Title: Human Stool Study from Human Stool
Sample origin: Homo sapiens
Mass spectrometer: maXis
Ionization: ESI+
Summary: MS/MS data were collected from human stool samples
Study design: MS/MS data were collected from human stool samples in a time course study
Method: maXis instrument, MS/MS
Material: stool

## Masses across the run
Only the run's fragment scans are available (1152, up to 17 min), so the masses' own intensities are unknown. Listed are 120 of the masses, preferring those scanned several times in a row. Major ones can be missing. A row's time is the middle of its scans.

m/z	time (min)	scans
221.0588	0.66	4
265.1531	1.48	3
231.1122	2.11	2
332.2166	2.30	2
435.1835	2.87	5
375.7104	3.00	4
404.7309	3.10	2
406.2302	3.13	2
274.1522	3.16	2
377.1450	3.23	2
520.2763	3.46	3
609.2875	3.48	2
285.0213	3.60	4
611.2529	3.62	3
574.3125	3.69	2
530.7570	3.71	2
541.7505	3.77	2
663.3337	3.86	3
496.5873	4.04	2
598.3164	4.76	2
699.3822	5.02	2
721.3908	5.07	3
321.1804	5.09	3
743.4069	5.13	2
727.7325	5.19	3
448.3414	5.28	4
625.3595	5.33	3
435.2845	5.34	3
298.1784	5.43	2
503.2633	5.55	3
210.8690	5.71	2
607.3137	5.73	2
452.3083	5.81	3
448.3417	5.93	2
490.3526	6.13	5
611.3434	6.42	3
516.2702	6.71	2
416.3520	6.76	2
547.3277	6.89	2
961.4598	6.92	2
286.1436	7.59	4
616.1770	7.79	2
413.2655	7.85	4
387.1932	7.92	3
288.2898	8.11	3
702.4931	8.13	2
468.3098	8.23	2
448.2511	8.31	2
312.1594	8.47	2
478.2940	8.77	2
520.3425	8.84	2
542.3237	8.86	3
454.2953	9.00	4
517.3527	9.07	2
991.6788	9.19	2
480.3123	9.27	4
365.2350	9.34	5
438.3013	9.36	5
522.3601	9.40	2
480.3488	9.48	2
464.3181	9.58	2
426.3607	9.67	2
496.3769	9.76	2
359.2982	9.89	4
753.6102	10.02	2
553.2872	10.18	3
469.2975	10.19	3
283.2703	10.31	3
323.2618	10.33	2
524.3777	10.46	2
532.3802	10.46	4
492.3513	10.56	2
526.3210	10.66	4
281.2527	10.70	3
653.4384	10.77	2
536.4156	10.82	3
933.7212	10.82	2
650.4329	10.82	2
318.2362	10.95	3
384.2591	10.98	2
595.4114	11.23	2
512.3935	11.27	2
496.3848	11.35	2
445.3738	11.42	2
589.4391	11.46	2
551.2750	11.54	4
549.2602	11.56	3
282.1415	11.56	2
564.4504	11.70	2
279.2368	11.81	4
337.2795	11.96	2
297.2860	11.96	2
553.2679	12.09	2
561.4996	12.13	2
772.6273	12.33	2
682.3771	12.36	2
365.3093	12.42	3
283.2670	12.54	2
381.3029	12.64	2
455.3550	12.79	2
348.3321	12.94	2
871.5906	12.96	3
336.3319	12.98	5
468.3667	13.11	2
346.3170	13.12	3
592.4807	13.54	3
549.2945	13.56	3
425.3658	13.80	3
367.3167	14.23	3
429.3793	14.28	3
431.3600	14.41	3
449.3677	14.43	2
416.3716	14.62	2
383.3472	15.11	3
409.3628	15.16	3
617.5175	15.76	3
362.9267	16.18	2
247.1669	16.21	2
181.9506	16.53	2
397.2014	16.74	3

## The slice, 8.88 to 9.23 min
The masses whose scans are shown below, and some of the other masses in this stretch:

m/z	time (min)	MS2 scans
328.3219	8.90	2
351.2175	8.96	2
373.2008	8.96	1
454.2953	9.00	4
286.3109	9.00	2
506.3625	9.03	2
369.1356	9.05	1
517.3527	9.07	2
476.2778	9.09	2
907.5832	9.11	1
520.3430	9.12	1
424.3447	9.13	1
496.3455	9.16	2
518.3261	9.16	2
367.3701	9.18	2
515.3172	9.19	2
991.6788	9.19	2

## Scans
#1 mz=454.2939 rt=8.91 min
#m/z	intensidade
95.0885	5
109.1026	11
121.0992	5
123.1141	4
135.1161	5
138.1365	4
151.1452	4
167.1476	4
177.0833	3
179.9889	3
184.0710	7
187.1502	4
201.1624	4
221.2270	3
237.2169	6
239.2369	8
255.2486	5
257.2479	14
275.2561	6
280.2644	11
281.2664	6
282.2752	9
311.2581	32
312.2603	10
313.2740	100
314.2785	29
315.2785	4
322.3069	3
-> The ion is C21H45NO7P+. Estimated probability 1.00.
Fragment ions: 109.1026 = C8H13+; 135.1161 = C10H15+; 187.1502 = C14H19+; 201.1624 = C15H21+; 239.2369 = C16H31O+; 257.2479 = C16H33O2+; 275.2561 = C16H35O3+; 280.2644 = C18H34NO+; 311.2581 = C19H35O3+; 313.2740 = C19H37O3+

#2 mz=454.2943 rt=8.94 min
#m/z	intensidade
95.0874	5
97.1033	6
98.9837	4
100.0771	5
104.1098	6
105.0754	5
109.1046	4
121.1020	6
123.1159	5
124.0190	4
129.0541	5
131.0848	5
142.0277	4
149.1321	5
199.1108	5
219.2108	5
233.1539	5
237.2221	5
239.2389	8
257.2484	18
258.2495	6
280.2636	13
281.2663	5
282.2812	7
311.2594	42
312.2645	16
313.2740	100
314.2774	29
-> LPE 16:0, C21H44NO7P, [M+H]+; lysophosphatidylethanolamine by its class-specific fragments.
Fragment ions: 95.0874 = C7H11+; 97.1033 = C7H13+; 98.9837 = H4O4P+; 100.0771 = C5H10NO+; 121.1020 = C9H13+; 123.1159 = C9H15+; 129.0541 = C6H9O3+; 131.0848 = C10H11+; 149.1321 = C11H17+; 219.2108 = C16H27+; 233.1539 = C15H21O2+; 237.2221 = C16H29O+; 239.2389 = C16H31O+; 257.2484 = C16H33O2+; 280.2636 = C18H34NO+; 282.2812 = C18H36NO+; 311.2594 = C19H35O3+; 313.2740 = C19H37O3+

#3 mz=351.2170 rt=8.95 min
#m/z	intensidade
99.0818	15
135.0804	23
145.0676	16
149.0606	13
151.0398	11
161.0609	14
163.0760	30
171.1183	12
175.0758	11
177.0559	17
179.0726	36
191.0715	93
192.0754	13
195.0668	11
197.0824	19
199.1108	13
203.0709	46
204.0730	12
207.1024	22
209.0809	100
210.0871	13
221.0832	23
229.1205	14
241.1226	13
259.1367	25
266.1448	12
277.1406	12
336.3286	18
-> Ion C20H31O5+, likely [M+H]+ of C20H30O5; structure open. Estimated probability 0.91.
Fragment ions: 99.0818 = C6H11O+; 135.0804 = C9H11O+; 149.0606 = C9H9O2+; 151.0398 = C8H7O3+; 161.0609 = C10H9O2+; 163.0760 = C10H11O2+; 171.1183 = C13H15+; 175.0758 = C11H11O2+; 177.0559 = C10H9O3+; 179.0726 = C10H11O3+; 191.0715 = C11H11O3+; 195.0668 = C10H11O4+; 197.0824 = C10H13O4+; 207.1024 = C12H15O3+; 209.0809 = C11H13O4+; 221.0832 = C12H13O4+
Ranked candidates for C20H30O5 [M+H]+: CC(C)=CCC(O)C1(O)C(O)=C(C(=O)C(C)C)C(=O)C1CC=C(C)C, p=0.13; none of these, p=0.87

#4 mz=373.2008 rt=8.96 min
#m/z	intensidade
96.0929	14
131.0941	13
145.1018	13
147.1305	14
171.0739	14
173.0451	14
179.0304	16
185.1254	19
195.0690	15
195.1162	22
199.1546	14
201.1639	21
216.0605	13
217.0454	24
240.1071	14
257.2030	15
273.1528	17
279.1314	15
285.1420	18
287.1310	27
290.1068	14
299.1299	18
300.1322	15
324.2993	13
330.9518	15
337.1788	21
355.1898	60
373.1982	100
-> Comes out with scan 3, and together they fit one molecule, C20H30O5, as [M+H]+ there and [M+Na]+ here. The ion is then C20H30NaO5+.

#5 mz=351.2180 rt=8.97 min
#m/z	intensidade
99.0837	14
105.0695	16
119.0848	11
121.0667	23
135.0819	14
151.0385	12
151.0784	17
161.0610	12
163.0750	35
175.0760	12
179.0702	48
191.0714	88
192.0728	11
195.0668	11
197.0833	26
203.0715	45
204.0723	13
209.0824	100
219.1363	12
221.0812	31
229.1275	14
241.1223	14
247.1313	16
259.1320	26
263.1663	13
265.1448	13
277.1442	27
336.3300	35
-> Ion C20H31O5+, likely [M+H]+ of C20H30O5; structure open. Estimated probability 0.92.
Fragment ions: 105.0695 = C8H9+; 119.0848 = C9H11+; 121.0667 = C8H9O+; 135.0819 = C9H11O+; 151.0385 = C8H7O3+; 161.0610 = C10H9O2+; 163.0750 = C10H11O2+; 175.0760 = C11H11O2+; 179.0702 = C10H11O3+; 191.0714 = C11H11O3+; 195.0668 = C10H11O4+; 197.0833 = C10H13O4+; 209.0824 = C11H13O4+; 219.1363 = C14H19O2+; 221.0812 = C12H13O4+; 247.1313 = C15H19O3+; 263.1663 = C16H23O3+; 265.1448 = C15H21O4+; 277.1442 = C16H21O4+
Ranked candidates for C20H30O5 [M+H]+: CC(C)=CCC(O)C1(O)C(O)=C(C(=O)C(C)C)C(=O)C1CC=C(C)C, p=0.13; none of these, p=0.87

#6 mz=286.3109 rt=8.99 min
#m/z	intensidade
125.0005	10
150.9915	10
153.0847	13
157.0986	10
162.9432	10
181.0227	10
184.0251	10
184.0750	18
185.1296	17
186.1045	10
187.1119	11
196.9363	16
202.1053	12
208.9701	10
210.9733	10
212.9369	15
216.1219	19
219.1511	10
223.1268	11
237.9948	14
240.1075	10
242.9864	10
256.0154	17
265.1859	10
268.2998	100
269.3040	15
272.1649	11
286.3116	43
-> Best ion formula, uncertain: C18H40NO+. Some main peaks are unassigned, so the spectrum may be mixed.

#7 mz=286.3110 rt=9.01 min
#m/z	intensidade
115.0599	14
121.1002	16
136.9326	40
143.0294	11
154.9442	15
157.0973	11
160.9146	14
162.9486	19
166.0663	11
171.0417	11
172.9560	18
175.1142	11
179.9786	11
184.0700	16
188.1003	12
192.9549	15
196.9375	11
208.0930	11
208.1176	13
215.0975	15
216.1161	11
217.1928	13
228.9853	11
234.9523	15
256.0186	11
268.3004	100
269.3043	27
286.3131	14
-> Best ion formula, uncertain: C18H40NO+. Some main peaks are unassigned, so the spectrum may be mixed.

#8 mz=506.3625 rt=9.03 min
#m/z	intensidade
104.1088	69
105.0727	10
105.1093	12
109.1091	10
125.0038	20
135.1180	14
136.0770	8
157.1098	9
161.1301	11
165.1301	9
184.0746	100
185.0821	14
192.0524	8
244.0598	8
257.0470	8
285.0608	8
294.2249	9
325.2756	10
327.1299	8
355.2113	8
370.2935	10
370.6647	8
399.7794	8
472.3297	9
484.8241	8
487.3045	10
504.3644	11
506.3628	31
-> The ion is C26H53NO6P+. Estimated probability 0.90. Likely class: Glycerophospholipids.
Fragment ions: 104.1088 = C5H14NO+; 135.1180 = C10H15+; 136.0770 = C8H10NO+; 165.1301 = C11H17O+; 325.2756 = C20H37O3+; 506.3628 = C26H53NO6P+ precursor

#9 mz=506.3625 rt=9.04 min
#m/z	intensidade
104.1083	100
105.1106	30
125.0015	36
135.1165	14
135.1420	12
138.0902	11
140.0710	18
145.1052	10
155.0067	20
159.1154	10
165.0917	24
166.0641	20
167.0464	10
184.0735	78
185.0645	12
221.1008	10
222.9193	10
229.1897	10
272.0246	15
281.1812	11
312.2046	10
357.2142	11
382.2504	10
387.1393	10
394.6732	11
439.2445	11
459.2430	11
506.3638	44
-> The ion is C26H53NO6P+. Estimated probability 0.91. Likely class: Glycerophospholipids.
Fragment ions: 104.1083 = C5H14NO+; 125.0015 = C2H6O4P+; 135.1165 = C10H15+; 138.0902 = C8H12NO+; 140.0710 = C7H10NO2+; 165.0917 = C10H13O2+; 167.0464 = C5H12O4P+; 184.0735 = C5H15NO4P+; 506.3638 = C26H53NO6P+ precursor

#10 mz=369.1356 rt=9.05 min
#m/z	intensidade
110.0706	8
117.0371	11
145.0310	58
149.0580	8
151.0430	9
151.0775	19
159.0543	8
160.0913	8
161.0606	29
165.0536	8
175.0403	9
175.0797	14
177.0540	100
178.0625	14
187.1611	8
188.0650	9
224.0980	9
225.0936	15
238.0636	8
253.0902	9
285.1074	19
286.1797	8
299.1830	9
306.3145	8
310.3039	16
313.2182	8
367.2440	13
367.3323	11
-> Ion C21H21O6+, likely [M+H]+ of C21H20O6; structure open. Estimated probability 0.83.
Fragment ions: 151.0775 = C9H11O2+; 161.0606 = C10H9O2+; 165.0536 = C9H9O3+; 175.0403 = C10H7O3+; 177.0540 = C10H9O3+; 225.0936 = C15H13O2+
Ranked candidates for C21H20O6 [M+H]+: Curcumin, COc1cc(C=CC(=O)C=C(O)C=Cc2ccc(O)c(OC)c2)ccc1O, p=0.03; COc1cc(C=CC(=O)C=C(O)C=Cc2ccc(O)c(CO)c2)ccc1O, p=0.03; COc1ccc(C=CC(=O)CC(=O)C=Cc2cccc(O)c2OC)cc1O, p=0.03; 1,7-bis(3-hydroxy-4-methoxyphenyl)hepta-1,6-diene-3,5-dione, COc1ccc(C=CC(=O)CC(=O)C=Cc2ccc(OC)c(O)c2)cc1O, p=0.03; none of these, p=0.88

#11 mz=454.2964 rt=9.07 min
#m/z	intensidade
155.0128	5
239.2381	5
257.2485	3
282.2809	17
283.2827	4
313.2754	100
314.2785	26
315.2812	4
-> LPE 16:0, C21H44NO7P, [M+H]+; lysophosphatidylethanolamine by its class-specific fragments. The spectrum gives chain length, not branching or attachment site.
Fragment ions: 239.2381 = C16H31O+; 282.2809 = C18H36NO+; 313.2754 = C19H37O3+

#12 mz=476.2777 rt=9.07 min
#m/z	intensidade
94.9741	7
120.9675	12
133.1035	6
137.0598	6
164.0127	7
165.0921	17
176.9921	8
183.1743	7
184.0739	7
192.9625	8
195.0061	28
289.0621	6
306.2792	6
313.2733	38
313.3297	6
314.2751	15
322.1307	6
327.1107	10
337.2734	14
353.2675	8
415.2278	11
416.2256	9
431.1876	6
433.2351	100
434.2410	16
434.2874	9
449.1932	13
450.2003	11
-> Tentatively the lipid LPE 16:0 (C21H44NO7P, [M+Na]+). Estimated probability 0.63.
Fragment ions: 120.9675 = C2H2O4P+; 133.1035 = C10H13+; 165.0921 = C10H13O2+; 176.9921 = C3H7NaO5P+; 183.1743 = C12H23O+; 313.2733 = C19H37O3+; 337.2734 = C19H38NaO3+; 353.2675 = C19H38NaO4+; 415.2278 = C19H37NaO6P+; 433.2351 = C19H39NaO7P+

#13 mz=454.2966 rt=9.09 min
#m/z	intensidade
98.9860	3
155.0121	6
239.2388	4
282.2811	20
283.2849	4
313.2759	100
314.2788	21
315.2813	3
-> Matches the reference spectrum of LPE 16:0: C21H44NO7P, ion [M+H]+. Branching and the place of the chain on the backbone are not determined. Class: lysophosphatidylethanolamine.
Fragment ions: 239.2388 = C16H31O+; 282.2811 = C18H36NO+; 313.2759 = C19H37O3+

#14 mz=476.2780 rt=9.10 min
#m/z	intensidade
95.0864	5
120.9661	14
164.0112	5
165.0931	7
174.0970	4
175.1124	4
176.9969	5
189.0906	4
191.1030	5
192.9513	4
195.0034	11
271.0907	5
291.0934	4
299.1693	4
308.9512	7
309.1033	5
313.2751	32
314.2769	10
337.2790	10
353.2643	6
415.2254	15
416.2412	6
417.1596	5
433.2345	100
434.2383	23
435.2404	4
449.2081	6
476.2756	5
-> Tentatively the lipid LPE 16:0 (C21H44NO7P, [M+Na]+). Estimated probability 0.64.
Fragment ions: 95.0864 = C7H11+; 165.0931 = C10H13O2+; 175.1124 = C12H15O+; 195.0034 = C3H9NaO6P+; 313.2751 = C19H37O3+; 353.2643 = C19H38NaO4+; 415.2254 = C19H37NaO6P+; 433.2345 = C19H39NaO7P+; 476.2756 = C21H44NNaO7P+ precursor

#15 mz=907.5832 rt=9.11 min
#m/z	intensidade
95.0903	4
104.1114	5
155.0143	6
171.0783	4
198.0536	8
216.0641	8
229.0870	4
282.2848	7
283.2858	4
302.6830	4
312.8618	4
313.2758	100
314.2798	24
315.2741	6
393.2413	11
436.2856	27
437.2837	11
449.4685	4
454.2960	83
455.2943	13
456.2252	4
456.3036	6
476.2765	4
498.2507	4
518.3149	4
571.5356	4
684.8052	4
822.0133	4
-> Appears at about the same time as scan 12, and the two masses fit one molecule, C21H44NO7P, as [M+Na]+ there and [2M+H]+ here. So this ion is probably C42H89N2O14P2+.

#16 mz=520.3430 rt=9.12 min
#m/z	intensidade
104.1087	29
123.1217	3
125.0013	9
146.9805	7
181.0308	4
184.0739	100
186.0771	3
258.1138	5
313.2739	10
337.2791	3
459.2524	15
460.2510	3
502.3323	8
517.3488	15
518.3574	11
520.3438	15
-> Tentatively the lipid LPC 18:2 (C26H50NO7P, [M+H]+). Estimated probability 0.52.
Fragment ions: 104.1087 = C5H14NO+; 125.0013 = C2H6O4P+; 184.0739 = C5H15NO4P+; 313.2739 = C19H37O3+; 502.3323 = C26H49NO6P+; 520.3438 = C26H51NO7P+ precursor

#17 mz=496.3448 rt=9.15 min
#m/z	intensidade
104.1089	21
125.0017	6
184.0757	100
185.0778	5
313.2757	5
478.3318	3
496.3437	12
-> The ion is C24H51NO7P+. Estimated probability 0.99. Likely class: Glycerophospholipids.
Fragment ions: 104.1089 = C5H14NO+; 125.0017 = C2H6O4P+; 313.2757 = C19H37O3+; 496.3437 = C24H51NO7P+ precursor

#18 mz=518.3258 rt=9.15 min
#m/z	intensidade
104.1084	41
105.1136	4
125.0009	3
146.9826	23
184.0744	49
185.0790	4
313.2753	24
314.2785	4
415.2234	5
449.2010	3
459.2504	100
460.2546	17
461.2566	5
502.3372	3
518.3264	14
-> The ion is C24H50NNaO7P+. Estimated probability 0.97.
Fragment ions: 104.1084 = C5H14NO+; 146.9826 = C2H5NaO4P+; 313.2753 = C19H37O3+; 415.2234 = C19H37NaO6P+; 459.2504 = C21H41NaO7P+; 518.3264 = C24H50NNaO7P+ precursor

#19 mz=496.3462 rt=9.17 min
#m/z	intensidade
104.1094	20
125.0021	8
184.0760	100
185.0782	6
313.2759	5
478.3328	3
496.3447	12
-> The ion is C24H51NO7P+. Estimated probability 0.99.
Fragment ions: 104.1094 = C5H14NO+; 125.0021 = C2H6O4P+; 313.2759 = C19H37O3+; 496.3447 = C24H51NO7P+ precursor

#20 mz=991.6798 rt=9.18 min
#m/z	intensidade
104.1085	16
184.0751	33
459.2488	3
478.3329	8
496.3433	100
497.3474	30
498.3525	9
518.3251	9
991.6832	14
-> The ion is C48H101N2O14P2+. Estimated probability 0.98. Likely class: Glycerophospholipids.
Fragment ions: 104.1085 = C5H14NO+; 991.6832 = C48H101N2O14P2+ precursor

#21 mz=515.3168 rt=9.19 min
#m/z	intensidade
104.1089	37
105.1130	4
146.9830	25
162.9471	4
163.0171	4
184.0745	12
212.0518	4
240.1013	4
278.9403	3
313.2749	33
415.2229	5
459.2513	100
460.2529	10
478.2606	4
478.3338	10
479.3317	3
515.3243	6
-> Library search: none. No formula scored well. Losses from the precursor: C4H8 to 459.2513. By mass alone: 104.1089 C5H14NO+.

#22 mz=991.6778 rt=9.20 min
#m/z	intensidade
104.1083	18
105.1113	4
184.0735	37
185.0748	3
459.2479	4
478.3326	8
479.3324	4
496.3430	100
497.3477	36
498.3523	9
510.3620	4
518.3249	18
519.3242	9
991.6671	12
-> The ion is C48H101N2O14P2+. Estimated probability 0.98. Likely class: Glycerophospholipids.
Fragment ions: 104.1083 = C5H14NO+; 184.0735 = C5H15NO4P+; 991.6671 = C48H101N2O14P2+ precursor

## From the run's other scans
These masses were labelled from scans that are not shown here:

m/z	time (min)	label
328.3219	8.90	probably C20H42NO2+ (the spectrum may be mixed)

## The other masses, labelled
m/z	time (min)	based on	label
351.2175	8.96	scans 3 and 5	probably C20H30O5 [M+H]+
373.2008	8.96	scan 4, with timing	probably [M+Na]+ of the molecule that gives 351.2175 (C20H30O5)
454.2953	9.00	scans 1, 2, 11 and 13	LPE 16:0, C21H44NO7P [M+H]+
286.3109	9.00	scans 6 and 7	tentatively C18H40NO+ (the spectrum may be mixed)
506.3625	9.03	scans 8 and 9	C26H53NO6P+
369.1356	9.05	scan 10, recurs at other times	probably C21H20O6 [M+H]+ (perhaps background, or a peak's tail)
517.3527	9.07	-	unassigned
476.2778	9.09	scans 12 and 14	tentatively LPE 16:0, C21H44NO7P [M+Na]+
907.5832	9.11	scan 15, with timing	probably [2M+H]+ of the molecule that gives 476.2778 (tentatively LPE 16:0)
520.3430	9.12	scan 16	tentatively LPC 18:2, C26H50NO7P [M+H]+
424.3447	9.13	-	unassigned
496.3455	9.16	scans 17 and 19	C24H51NO7P+
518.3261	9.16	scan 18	C24H50NNaO7P+
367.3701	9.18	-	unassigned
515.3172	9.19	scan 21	unassigned
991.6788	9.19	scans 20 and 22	C48H101N2O14P2+

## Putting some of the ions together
- At 8.96 min, 2 masses probably come from one molecule, C20H30O5: 351.2175 [M+H]+ and 373.2008 [M+Na]+.
- At 9.09 min, 2 masses probably come from one molecule, tentatively LPE 16:0 (C21H44NO7P): 476.2778 [M+Na]+ and 907.5832 [2M+H]+.